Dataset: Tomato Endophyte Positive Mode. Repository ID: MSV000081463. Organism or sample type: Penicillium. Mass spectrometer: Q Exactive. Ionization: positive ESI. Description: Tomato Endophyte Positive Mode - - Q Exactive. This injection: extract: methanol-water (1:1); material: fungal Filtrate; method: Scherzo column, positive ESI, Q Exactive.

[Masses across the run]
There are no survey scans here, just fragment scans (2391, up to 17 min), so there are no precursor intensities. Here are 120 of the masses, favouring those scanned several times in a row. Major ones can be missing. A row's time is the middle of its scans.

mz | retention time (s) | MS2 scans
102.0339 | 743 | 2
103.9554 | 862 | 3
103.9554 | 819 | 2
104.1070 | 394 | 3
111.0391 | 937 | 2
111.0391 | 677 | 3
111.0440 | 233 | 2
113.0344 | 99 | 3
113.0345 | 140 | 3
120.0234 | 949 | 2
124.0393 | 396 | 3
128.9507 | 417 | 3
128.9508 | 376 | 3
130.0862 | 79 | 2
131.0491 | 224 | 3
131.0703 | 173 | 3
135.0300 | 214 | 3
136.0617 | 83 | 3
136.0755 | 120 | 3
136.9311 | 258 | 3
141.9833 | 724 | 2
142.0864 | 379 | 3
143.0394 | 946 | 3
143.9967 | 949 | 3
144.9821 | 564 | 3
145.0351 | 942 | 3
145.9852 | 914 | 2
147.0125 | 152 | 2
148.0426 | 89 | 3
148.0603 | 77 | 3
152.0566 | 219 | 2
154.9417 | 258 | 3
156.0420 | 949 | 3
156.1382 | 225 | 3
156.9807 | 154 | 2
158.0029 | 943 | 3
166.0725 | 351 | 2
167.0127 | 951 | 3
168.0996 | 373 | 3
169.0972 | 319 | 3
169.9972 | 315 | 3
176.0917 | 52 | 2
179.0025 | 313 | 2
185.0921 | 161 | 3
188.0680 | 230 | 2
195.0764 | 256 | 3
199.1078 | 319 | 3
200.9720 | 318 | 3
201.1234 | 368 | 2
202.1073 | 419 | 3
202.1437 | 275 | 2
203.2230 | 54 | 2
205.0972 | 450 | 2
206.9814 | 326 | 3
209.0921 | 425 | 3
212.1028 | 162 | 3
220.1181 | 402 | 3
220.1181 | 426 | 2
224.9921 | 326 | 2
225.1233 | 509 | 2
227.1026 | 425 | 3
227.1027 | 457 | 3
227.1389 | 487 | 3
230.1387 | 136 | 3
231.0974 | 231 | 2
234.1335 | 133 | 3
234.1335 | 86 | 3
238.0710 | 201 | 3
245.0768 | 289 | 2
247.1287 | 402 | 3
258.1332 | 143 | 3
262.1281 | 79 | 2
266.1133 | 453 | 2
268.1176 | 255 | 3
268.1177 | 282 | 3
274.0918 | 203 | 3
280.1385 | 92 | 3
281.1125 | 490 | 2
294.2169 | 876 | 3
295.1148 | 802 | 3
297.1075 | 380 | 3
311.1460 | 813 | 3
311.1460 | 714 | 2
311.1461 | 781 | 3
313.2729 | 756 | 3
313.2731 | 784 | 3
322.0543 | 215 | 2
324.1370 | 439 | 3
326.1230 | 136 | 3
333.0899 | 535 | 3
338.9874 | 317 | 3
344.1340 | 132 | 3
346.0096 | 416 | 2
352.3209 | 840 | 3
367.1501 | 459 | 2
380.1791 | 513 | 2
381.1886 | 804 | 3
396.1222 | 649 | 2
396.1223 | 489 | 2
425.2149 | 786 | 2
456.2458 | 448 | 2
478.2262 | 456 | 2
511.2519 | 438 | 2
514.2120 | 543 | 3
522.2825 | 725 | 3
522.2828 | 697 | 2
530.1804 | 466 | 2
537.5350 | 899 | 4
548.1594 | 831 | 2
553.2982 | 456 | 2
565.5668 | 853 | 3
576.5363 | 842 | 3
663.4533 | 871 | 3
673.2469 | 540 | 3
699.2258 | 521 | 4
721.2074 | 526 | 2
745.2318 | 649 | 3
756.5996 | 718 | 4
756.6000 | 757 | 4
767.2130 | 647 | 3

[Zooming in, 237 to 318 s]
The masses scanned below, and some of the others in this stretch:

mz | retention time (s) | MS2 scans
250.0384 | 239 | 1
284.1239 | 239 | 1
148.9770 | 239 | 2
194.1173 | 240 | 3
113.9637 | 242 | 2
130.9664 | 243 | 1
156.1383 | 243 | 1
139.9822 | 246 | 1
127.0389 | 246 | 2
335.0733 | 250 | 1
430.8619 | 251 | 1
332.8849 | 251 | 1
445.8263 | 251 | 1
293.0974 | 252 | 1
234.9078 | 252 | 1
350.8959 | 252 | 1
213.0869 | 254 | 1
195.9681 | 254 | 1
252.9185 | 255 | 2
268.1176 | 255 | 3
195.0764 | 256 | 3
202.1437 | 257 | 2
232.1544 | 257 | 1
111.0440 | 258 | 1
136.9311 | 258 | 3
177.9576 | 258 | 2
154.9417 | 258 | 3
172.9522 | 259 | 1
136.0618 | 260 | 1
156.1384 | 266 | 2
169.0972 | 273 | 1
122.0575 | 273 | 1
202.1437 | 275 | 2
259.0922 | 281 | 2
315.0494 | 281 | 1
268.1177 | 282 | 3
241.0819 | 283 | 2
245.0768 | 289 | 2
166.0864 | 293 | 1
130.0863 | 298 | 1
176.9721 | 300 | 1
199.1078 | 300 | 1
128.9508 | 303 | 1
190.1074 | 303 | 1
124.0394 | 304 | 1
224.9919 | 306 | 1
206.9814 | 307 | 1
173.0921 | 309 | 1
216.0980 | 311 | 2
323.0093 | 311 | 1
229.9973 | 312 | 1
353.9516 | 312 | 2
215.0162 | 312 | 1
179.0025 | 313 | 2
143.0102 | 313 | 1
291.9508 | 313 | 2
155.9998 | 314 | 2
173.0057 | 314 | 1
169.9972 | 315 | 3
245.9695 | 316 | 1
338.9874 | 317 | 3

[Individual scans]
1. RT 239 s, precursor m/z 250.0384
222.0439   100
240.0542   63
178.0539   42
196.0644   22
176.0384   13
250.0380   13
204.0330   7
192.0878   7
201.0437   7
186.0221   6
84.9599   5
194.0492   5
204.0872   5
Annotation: Probably not a sample metabolite as such: calcium adduct ion, CaC10H12NO4+.

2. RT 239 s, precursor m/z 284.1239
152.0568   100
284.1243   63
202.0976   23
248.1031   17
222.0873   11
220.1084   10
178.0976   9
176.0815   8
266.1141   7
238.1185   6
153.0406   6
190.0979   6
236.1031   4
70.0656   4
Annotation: Ion formula C12H18N3O5+; adduct and structure open. This scan alone may not settle the call.

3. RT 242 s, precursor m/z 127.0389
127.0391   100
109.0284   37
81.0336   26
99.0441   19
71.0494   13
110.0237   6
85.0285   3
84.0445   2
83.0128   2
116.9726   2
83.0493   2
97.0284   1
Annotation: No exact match. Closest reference: patulin, O=C1C=C2C(=CCOC2O)O1 ([M+H]+ 155.0339), shifted by -27.9949 (-CO). That gives C6H6O3 ([M+H]+). The link is tentative.
Peak assignments: m/z 71.0494 C4H7O+; m/z 81.0336 C5H5O+; m/z 83.0128 C4H3O2+; m/z 83.0493 C5H7O+; m/z 85.0285 C4H5O2+; m/z 99.0441 C5H7O2+; m/z 109.0284 C6H5O2+; m/z 127.0391 precursor

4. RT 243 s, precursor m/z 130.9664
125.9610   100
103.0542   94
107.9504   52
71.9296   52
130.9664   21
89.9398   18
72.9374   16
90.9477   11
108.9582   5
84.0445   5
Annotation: Probably not a sample metabolite as such: iron adduct ion, FeC2H5NO2+.

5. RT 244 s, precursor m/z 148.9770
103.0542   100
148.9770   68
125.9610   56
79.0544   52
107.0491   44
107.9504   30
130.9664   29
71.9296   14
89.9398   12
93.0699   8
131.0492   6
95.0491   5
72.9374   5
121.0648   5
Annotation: Probably not a sample metabolite as such: iron adduct ion, FeC2H7NO3+.

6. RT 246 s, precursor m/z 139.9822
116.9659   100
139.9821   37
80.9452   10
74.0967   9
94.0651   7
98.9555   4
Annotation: Reads as inorganic or metal-containing ion. This scan alone may not settle the call.

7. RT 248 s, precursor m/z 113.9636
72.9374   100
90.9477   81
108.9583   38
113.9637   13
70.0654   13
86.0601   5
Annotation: Probably not a sample metabolite as such: iron adduct ion, FeC2H4NO+.

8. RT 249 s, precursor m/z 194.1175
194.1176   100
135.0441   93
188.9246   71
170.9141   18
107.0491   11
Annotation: Tentatively (4-carboxyphenyl)methyl-trimethylazanium, C[N+](C)(C)Cc1ccc(C(=O)O)cc1 (C11H16NO2, [M]+).
Peak assignments: m/z 107.0491 C7H7O+; m/z 135.0441 C8H7O2+; m/z 194.1176 precursor
Structure candidates for C11H16NO2 [M]+, most likely first: (4-carboxyphenyl)methyl-trimethylazanium, C[N+](C)(C)Cc1ccc(C(=O)O)cc1, p=0.53; (3-carboxyphenyl)methyl-trimethylazanium, C[N+](C)(C)Cc1cccc(C(=O)O)c1, p=0.03; not listed, p=0.44

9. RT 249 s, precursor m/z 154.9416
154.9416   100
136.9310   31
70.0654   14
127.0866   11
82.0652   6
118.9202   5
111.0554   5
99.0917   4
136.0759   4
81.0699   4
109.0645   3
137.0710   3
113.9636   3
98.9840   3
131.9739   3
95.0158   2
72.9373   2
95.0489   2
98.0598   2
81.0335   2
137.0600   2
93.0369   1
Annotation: Mass differences fit H2O to 136.9310, 2 H2O to 118.9202.

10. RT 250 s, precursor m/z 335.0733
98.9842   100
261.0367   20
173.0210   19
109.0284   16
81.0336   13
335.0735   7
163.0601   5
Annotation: C9H20O11P+; most likely C9H19O11P as [M+H]+. No structure assigned. Likely class: Glycerophospholipids.
Peak assignments: m/z 81.0336 C5H5O+; m/z 98.9842 H4O4P+; m/z 109.0284 C6H5O2+; m/z 163.0601 C6H11O5+; m/z 173.0210 C3H10O6P+; m/z 261.0367 C6H14O9P+; m/z 335.0735 precursor
Structure candidates for C9H19O11P [M+H]+, most likely first: Glycerylphosphoinositol, O=P(O)(OCC(O)CO)OC1C(O)C(O)C(O)C(O)C1O, p=0.39; O=P(O)(OCC(O)CO)OC1OC(CO)C(O)C(O)C1O, p=0.04; O=P(O)(OC(CO)CO)OC1C(O)C(O)C(O)C(O)C1O (in silico), p=0.03; not listed, p=0.54

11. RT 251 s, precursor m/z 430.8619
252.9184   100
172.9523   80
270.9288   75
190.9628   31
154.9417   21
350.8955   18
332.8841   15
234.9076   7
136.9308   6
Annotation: Reads as inorganic or metal-containing ion.

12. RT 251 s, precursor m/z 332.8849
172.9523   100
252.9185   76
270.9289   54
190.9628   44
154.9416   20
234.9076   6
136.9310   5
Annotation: Reads as inorganic or metal-containing ion.

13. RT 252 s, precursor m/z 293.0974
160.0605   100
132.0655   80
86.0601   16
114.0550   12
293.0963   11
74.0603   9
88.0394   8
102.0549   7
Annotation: [M+H]+, C10H16N2O8, O=C(O)CN(CCN(CC(=O)O)CC(=O)O)CC(=O)O, EDTA [level 2].
Peak assignments: m/z 74.0603 C3H8NO+; m/z 86.0601 C4H8NO+; m/z 88.0394 C3H6NO2+; m/z 102.0549 C4H8NO2+; m/z 114.0550 C5H8NO2+; m/z 132.0655 C5H10NO3+; m/z 160.0605 C6H10NO4+; m/z 293.0963 precursor

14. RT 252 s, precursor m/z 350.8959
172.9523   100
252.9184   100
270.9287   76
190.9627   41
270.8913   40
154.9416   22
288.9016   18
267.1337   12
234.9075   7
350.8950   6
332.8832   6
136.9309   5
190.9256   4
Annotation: Reads as inorganic or metal-containing ion.

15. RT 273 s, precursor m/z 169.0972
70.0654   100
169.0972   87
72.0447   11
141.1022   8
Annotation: Likely Cyclo(-Ala-Pro), CC1N=C(O)C2CCCN2C1=O (C8H12N2O2, [M+H]+). Likely class: Carboxylic acids and derivatives.
Peak assignments: m/z 70.0654 C4H8N+ pyrrolinium (proline/pyrrolidine immonium); m/z 72.0447 C3H6NO+; m/z 141.1022 C7H13N2O+; m/z 169.0972 precursor
Structure candidates for C8H12N2O2 [M+H]+, most likely first: Cyclo(-Ala-Pro), CC1N=C(O)C2CCCN2C1=O, p=0.71; not listed, p=0.29

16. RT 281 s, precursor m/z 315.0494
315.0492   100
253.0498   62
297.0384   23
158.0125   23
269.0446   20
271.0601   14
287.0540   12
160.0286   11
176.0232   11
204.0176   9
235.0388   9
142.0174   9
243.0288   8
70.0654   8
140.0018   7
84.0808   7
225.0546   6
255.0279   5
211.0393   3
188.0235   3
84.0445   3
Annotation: Reads as metal adduct ion.

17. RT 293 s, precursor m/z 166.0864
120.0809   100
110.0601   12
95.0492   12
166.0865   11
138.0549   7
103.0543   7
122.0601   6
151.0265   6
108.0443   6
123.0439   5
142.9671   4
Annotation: Ion formula C9H12NO2+; adduct and structure open.
Peak assignments: m/z 95.0492 C6H7O+; m/z 103.0543 C8H7+; m/z 108.0443 C6H6NO+; m/z 110.0601 C6H8NO+; m/z 120.0809 C8H10N+; m/z 122.0601 C7H8NO+; m/z 123.0439 C7H7O2+; m/z 138.0549 C7H8NO2+; m/z 166.0865 precursor

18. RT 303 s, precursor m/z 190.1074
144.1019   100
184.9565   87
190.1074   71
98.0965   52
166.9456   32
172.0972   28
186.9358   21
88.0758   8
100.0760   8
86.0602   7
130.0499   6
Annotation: Ion formula C8H16NO4+; adduct and structure open.
Peak assignments: m/z 86.0602 C4H8NO+; m/z 88.0758 C4H10NO+; m/z 98.0965 C6H12N+; m/z 100.0760 C5H10NO+; m/z 130.0499 C5H8NO3+; m/z 144.1019 C7H14NO2+; m/z 172.0972 C8H14NO3+; m/z 190.1074 precursor

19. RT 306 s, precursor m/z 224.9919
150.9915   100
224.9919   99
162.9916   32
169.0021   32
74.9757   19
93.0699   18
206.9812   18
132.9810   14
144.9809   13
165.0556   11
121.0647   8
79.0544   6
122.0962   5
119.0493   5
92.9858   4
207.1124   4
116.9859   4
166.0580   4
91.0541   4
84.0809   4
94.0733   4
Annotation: Probably not a sample metabolite as such: calcium adduct ion, CaC4H9O8+.

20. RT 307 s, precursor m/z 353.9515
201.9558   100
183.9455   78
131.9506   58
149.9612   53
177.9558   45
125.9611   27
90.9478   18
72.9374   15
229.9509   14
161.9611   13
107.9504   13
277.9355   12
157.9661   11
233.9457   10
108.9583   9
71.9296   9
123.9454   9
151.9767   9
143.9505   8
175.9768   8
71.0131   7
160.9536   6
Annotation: Reads as inorganic or metal-containing ion.

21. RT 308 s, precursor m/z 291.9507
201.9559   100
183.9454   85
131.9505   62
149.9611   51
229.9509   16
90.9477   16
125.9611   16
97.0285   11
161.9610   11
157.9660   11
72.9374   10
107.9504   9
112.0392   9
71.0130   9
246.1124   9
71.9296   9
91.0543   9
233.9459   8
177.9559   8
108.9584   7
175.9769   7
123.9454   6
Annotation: Reads as inorganic or metal-containing ion.

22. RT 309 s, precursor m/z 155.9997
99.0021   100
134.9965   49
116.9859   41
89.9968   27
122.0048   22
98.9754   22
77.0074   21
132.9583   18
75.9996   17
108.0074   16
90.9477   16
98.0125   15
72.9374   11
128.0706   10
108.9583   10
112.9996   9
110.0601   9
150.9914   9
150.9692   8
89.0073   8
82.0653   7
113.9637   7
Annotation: Unassigned.

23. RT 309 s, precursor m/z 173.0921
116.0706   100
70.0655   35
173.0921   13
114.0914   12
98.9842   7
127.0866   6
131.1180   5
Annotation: Ion formula C7H13N2O3+; adduct and structure open. May be an in-source fragment.
Peak assignments: m/z 70.0655 C4H8N+; m/z 114.0914 C6H12NO+; m/z 116.0706 C5H10NO2+; m/z 127.0866 C6H11N2O+; m/z 173.0921 precursor

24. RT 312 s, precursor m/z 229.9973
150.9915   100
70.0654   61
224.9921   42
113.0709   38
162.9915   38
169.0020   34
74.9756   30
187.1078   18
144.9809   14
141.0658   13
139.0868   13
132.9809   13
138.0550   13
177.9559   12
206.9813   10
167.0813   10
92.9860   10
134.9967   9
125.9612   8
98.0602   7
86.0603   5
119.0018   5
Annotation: Not annotated.

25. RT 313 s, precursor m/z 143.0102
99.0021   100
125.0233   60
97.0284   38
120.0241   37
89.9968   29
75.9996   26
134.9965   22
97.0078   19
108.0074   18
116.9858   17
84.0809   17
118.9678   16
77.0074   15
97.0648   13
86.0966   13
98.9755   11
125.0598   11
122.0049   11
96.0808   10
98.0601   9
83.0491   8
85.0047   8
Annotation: Unknown.

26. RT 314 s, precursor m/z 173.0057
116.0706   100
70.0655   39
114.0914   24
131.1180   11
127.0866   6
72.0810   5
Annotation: Unknown.

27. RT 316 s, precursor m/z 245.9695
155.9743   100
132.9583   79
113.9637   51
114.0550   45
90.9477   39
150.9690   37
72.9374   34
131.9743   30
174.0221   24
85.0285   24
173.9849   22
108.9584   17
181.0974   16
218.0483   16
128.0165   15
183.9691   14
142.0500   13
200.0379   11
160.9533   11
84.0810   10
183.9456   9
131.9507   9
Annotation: Reads as inorganic or metal-containing ion.

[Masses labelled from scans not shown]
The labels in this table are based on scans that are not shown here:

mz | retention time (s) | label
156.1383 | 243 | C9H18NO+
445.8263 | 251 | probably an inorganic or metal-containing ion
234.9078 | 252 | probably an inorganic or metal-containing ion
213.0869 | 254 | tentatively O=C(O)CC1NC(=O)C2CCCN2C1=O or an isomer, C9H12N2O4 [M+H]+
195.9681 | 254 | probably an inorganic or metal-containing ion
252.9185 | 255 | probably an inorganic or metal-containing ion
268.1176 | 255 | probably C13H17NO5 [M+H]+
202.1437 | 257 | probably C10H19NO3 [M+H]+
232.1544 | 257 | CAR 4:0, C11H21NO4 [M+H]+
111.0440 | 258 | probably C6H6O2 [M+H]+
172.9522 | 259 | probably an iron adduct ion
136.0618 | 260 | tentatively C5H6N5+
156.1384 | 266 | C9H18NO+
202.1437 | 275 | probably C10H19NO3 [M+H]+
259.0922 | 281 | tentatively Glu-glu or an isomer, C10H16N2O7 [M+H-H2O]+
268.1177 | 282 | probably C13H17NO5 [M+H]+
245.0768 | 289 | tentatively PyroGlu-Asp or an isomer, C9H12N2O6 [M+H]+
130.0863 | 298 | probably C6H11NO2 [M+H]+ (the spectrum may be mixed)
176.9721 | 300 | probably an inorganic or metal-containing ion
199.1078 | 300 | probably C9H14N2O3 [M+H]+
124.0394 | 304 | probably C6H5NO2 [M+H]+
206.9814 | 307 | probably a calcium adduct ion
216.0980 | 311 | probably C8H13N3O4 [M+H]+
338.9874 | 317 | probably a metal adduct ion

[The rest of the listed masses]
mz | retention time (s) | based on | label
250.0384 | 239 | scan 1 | probably a calcium adduct ion
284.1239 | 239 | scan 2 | probably C12H18N3O5+
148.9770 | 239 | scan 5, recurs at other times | probably an iron adduct ion (perhaps background, or a peak's tail)
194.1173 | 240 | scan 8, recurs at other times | tentatively (4-carboxyphenyl)methyl-trimethylazanium, C11H16NO2 [M]+, usually a lab contaminant (perhaps background, or a peak's tail)
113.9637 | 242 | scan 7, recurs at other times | probably an iron adduct ion (perhaps background, or a peak's tail)
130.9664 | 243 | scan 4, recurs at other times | probably an iron adduct ion (perhaps background, or a peak's tail)
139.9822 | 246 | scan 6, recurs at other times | probably an inorganic or metal-containing ion (perhaps background, or a peak's tail)
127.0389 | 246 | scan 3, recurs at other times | probably C6H6O3 [M+H]+ (perhaps background, or a peak's tail)
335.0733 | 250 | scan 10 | probably C9H19O11P [M+H]+
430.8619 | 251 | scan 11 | probably an inorganic or metal-containing ion
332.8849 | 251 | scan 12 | probably an inorganic or metal-containing ion
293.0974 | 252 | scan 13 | putatively EDTA, C10H16N2O8 [M+H]+, usually a lab contaminant
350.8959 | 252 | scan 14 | probably an inorganic or metal-containing ion
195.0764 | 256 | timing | probably [M+H-H2O]+ of the molecule that gives 213.0869 (tentatively O=C(O)CC1NC(=O)C2CCCN2C1=O or an isomer)
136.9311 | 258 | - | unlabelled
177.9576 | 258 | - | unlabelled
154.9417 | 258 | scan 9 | unlabelled
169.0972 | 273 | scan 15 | likely Cyclo(-Ala-Pro), C8H12N2O2 [M+H]+
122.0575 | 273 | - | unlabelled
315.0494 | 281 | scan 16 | probably a metal adduct ion
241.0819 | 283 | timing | probably [M+H-2H2O]+ of the molecule that gives 259.0922 (tentatively Glu-glu or an isomer)
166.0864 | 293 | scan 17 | C9H12NO2+
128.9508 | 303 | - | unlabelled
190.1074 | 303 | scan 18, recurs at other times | C8H16NO4+ (perhaps background, or a peak's tail)
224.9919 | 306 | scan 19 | probably a calcium adduct ion
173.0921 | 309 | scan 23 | C7H13N2O3+
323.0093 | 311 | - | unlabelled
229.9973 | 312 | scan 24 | unlabelled
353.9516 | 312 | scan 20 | probably an inorganic or metal-containing ion
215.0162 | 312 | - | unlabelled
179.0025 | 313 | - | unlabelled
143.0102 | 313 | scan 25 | unlabelled
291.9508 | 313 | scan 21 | probably an inorganic or metal-containing ion
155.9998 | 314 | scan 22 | unlabelled
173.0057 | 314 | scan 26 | unlabelled
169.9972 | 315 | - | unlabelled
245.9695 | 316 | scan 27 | probably an inorganic or metal-containing ion

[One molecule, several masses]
- At 254 s, 2 masses probably come from one molecule, tentatively O=C(O)CC1NC(=O)C2CCCN2C1=O or an isomer (C9H12N2O4): 213.0869 [M+H]+ and 195.0764 [M+H-H2O]+.
- At 281 s, 2 masses probably come from one molecule, tentatively Glu-glu or an isomer (C10H16N2O7): 259.0922 [M+H-H2O]+ and 241.0819 [M+H-2H2O]+.